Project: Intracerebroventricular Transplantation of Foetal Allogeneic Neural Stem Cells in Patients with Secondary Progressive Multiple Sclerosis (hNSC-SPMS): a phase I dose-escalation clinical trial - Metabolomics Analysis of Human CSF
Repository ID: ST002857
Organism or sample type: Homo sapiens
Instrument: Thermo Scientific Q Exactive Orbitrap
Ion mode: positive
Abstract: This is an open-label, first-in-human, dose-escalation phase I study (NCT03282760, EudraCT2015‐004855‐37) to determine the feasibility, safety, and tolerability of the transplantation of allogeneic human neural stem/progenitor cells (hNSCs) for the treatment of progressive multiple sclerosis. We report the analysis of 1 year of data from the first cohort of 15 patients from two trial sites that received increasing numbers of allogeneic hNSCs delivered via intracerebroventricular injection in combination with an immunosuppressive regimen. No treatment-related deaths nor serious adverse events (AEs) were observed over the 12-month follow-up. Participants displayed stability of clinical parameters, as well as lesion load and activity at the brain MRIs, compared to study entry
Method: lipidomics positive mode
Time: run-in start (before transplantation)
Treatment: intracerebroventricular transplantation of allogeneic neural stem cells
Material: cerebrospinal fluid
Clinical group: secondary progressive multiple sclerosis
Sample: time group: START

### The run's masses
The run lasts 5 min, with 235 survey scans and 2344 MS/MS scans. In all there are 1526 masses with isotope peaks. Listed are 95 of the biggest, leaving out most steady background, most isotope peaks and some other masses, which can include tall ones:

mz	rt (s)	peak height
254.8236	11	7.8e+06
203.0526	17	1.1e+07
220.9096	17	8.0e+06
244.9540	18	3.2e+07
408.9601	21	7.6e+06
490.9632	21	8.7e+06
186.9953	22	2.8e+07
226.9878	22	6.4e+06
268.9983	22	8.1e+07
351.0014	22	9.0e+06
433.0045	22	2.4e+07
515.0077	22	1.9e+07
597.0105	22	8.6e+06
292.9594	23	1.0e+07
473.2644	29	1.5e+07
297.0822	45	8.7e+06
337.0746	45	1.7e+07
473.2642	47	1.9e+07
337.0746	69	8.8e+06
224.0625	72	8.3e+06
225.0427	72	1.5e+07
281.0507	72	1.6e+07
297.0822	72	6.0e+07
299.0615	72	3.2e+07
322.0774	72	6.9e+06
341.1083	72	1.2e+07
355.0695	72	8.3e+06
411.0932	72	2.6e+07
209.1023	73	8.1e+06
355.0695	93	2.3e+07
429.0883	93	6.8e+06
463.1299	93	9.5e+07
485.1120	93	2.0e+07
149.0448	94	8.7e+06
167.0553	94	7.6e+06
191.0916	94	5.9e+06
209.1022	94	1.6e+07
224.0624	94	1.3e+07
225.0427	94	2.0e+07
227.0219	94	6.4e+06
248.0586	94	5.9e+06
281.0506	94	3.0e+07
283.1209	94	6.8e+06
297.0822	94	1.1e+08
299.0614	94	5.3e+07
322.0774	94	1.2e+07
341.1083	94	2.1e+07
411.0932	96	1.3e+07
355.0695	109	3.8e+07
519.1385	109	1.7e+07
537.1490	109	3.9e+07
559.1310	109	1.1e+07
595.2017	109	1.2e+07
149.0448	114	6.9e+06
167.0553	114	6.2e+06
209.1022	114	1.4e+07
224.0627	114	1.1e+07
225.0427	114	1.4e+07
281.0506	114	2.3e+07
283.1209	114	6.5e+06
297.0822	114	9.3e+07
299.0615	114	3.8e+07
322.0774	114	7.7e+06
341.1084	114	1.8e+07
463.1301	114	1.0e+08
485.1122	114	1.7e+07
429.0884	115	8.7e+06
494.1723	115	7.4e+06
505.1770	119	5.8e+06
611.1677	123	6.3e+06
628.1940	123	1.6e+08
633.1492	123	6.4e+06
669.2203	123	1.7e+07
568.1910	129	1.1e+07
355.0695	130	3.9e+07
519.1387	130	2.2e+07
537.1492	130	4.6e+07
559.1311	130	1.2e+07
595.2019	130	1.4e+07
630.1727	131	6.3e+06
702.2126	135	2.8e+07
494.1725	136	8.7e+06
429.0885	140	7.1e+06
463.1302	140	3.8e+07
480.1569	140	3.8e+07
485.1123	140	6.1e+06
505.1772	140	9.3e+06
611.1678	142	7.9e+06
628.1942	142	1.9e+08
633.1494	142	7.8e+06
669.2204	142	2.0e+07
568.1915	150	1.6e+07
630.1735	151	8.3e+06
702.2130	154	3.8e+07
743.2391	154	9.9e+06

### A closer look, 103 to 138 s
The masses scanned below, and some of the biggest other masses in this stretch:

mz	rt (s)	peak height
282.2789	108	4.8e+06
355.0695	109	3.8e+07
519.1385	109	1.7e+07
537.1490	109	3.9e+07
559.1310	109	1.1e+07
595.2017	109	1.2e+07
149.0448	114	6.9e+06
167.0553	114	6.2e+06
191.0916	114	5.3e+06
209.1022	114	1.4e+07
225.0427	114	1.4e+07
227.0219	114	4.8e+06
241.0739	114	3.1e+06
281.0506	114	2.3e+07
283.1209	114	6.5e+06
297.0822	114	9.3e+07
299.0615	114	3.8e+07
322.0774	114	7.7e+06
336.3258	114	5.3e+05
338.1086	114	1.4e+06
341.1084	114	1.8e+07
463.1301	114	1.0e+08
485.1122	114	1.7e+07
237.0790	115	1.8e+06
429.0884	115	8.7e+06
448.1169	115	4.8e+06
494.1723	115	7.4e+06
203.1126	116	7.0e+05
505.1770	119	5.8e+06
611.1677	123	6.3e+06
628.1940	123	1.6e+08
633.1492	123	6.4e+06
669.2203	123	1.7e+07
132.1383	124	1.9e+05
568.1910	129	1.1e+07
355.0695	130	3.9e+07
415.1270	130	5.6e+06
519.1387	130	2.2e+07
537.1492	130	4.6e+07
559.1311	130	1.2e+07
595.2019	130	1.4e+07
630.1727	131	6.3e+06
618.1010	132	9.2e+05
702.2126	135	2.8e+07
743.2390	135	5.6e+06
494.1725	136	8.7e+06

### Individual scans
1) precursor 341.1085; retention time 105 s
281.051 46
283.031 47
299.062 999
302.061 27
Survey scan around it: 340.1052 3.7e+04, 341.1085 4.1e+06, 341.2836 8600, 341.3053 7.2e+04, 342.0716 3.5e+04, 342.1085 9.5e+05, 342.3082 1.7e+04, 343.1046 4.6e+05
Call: Likely siloxane background ion. (p = 0.95)

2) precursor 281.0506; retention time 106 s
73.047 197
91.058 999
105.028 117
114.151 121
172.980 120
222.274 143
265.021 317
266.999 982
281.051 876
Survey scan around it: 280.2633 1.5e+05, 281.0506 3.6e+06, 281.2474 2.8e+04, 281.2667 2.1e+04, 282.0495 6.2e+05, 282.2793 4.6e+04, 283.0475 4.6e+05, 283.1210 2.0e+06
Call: Likely siloxane background ion. (p = 0.95)

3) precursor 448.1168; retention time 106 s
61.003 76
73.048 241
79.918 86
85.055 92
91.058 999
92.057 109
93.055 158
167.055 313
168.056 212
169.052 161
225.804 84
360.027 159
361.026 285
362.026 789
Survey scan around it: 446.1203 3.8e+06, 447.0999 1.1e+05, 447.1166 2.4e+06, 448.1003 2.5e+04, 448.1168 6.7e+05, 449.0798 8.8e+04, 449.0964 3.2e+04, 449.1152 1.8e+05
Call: Likely metal adduct ion. (p = 0.54)

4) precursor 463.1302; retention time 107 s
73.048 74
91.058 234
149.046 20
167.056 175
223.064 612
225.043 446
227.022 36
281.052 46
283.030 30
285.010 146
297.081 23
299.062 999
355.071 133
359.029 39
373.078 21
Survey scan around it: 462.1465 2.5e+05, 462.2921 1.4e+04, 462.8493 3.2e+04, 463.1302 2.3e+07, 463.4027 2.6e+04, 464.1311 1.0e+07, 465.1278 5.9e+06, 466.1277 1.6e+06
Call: Likely siloxane background ion. (p = 0.90)

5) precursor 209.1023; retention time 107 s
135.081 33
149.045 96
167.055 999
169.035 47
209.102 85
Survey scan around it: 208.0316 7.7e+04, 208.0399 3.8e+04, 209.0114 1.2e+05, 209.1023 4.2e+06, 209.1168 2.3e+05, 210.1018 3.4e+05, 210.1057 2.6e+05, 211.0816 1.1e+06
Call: Ion formula probably C8H17O6+. (p = 0.56).
Chance of each structure for C8H16O6 [M+H]+:
  propan-2-yl (2S,3R,4R)-2,3,4,5-tetrahydroxypentanoate, CC(C)OC(=O)C(O)C(O)C(O)CO (0.19)
  something else (0.81)
Assigned peaks:
  149.045: C5H9O5+ (C3H8O lost)
  167.055: C5H11O6+ (C3H6 lost)
  209.102: C8H17O6+ (precursor)

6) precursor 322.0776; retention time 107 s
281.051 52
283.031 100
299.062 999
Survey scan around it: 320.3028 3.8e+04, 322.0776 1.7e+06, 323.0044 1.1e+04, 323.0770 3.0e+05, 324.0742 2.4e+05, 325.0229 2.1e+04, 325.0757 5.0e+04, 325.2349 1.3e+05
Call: Likely siloxane background ion. (p = 0.95)

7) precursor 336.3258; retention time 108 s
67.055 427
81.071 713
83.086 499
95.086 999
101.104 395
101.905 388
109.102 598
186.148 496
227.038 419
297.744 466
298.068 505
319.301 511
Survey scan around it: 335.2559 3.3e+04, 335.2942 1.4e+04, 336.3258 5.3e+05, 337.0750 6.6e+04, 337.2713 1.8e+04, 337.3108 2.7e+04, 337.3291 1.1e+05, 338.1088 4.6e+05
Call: Composition C22H42NO+; not identified further. (p = 0.93).
Assigned peaks:
  67.055: C5H7+
  81.071: C6H9+
  83.086: C6H11+
  95.086: C7H11+
  109.102: C8H13+
  319.301: C22H39O+ (NH3 lost)

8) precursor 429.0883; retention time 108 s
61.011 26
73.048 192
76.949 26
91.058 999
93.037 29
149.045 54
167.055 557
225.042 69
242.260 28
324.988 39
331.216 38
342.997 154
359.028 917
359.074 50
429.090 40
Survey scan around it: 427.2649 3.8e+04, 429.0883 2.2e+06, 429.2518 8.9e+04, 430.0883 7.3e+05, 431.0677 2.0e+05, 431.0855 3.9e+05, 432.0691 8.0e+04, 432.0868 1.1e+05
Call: Likely siloxane background ion. (p = 0.95)

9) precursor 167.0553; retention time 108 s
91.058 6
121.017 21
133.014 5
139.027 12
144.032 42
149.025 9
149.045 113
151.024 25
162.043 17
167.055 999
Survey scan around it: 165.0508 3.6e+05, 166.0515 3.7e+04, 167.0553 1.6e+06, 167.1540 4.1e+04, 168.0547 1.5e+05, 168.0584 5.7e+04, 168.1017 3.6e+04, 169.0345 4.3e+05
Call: Appears at about the same time as scan 5, whose fragments include this mass, so it may be a piece broken off in the ion source. From this scan alone: Tentatively Xylonic acid, O=C(O)C(O)C(O)C(O)CO (C5H10O6, [M+H]+). (p = 0.70).
Chance of each structure for C5H10O6 [M+H]+:
  Xylonic acid, O=C(O)C(O)C(O)C(O)CO (0.70)
  something else (0.30)
Assigned peaks:
  133.014: C4H5O5+
  149.045: C5H9O5+ (H2O lost)
  151.024: C4H7O6+ (CH4 lost)
  167.055: C5H11O6+ (precursor)

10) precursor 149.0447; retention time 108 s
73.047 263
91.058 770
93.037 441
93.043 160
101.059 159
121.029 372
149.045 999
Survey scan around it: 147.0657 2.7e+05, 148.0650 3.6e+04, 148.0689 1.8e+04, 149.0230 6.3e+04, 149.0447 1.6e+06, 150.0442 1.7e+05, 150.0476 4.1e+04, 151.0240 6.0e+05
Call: Appears at about the same time as scan 9, whose fragments include this mass, so it may be a piece broken off in the ion source. Going by this scan only: Composition C5H9O5+; not identified further. Another ion of the same compound would help confirm this.

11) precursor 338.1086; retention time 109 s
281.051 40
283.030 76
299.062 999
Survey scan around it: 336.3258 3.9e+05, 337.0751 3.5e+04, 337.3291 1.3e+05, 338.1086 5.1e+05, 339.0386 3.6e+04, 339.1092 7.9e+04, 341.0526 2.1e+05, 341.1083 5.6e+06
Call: Likely siloxane background ion. (p = 0.95)

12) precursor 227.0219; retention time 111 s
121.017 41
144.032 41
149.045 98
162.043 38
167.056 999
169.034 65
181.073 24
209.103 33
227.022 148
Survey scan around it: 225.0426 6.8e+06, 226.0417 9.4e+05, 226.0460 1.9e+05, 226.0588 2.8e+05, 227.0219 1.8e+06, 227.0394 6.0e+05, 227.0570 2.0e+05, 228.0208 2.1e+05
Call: Likely siloxane background ion. (p = 0.95)

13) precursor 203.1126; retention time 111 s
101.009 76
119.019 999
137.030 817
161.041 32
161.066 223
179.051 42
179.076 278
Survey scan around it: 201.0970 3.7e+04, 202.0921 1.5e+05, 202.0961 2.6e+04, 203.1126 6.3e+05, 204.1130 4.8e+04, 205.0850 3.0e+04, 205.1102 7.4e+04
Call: Likely magnesium adduct ion: MgC8H19O4+. (p = 0.80)

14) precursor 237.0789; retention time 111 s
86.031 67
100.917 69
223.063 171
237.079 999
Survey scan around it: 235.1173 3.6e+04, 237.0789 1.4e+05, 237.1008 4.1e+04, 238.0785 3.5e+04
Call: Likely siloxane background ion. A better scan would help confirm this. (p = 0.93)

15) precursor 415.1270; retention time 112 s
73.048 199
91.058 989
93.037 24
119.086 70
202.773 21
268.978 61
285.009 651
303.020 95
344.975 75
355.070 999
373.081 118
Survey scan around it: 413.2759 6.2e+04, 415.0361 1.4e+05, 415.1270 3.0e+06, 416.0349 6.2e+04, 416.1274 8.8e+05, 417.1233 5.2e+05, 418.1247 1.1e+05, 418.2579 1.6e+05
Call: Likely siloxane background ion. (p = 0.95)

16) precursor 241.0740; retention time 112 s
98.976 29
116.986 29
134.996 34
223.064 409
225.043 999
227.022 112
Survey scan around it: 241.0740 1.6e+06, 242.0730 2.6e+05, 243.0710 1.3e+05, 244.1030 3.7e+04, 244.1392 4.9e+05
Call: Likely siloxane background ion. (p = 0.95)

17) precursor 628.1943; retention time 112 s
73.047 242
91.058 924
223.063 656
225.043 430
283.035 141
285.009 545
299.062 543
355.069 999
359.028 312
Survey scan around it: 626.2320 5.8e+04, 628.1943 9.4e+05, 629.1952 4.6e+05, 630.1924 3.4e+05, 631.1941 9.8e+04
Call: Likely siloxane background ion. (p = 0.95)

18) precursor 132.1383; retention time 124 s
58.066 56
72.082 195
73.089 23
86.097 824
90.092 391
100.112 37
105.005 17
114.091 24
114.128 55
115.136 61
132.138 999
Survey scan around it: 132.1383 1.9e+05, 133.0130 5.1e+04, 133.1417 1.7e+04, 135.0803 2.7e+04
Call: Composition C7H18NO+; not identified further. (p = 1.00). Class: Organonitrogen compounds.
Assigned peaks:
  58.066: C3H8N+ (C4H10O lost)
  72.082: C4H10N+ (C3H8O lost)
  86.097: C5H12N+ (C2H6O lost)
  90.092: C4H12NO+ (C3H6 lost)
  100.112: C6H14N+ (CH4O lost)
  114.128: C7H16N+ (H2O lost)
  132.138: C7H18NO+ (precursor)

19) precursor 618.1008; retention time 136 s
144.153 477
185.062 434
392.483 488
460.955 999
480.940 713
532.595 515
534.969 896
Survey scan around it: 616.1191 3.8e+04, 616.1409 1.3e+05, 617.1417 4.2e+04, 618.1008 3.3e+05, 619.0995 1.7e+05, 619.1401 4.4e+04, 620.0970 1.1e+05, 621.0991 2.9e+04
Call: Likely inorganic or metal-containing ion. (p = 0.65)

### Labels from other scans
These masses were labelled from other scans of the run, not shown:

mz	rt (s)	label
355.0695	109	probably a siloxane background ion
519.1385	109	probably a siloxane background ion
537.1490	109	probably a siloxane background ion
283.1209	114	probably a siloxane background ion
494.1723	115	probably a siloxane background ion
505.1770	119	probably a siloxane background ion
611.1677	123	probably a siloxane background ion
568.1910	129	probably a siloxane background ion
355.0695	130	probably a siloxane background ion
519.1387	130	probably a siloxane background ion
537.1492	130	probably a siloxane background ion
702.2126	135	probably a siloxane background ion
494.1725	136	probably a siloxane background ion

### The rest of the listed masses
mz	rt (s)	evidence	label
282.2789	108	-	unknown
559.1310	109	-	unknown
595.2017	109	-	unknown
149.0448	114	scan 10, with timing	C5H9O5+, probably an in-source fragment of the molecule that gives 167.0553 (tentatively Xylonic acid)
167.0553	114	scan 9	tentatively Xylonic acid, C5H10O6 [M+H]+
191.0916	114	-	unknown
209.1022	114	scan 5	tentatively C8H17O6+
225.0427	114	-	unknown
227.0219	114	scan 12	probably a siloxane background ion
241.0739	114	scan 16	probably a siloxane background ion
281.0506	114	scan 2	probably a siloxane background ion
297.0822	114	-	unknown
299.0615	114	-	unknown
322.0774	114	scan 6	probably a siloxane background ion
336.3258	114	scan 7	C22H42NO+
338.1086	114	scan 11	probably a siloxane background ion
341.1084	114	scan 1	probably a siloxane background ion
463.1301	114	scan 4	probably a siloxane background ion
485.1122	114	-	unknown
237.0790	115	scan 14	probably a siloxane background ion
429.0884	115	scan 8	probably a siloxane background ion
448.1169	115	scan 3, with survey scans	probably an isotope peak of 445.1196
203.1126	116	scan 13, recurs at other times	probably a magnesium adduct ion (perhaps background, or a peak's tail)
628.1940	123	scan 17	probably a siloxane background ion
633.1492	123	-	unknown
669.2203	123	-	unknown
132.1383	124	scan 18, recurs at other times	C7H18NO+ (perhaps background, or a peak's tail)
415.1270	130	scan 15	probably a siloxane background ion
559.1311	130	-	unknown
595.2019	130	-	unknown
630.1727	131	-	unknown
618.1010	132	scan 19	probably an inorganic or metal-containing ion
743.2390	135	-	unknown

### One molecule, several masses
- At 114 s, 2 masses probably come from one molecule, tentatively Xylonic acid (C5H10O6): 167.0553 [M+H]+ and 149.0448 fragment.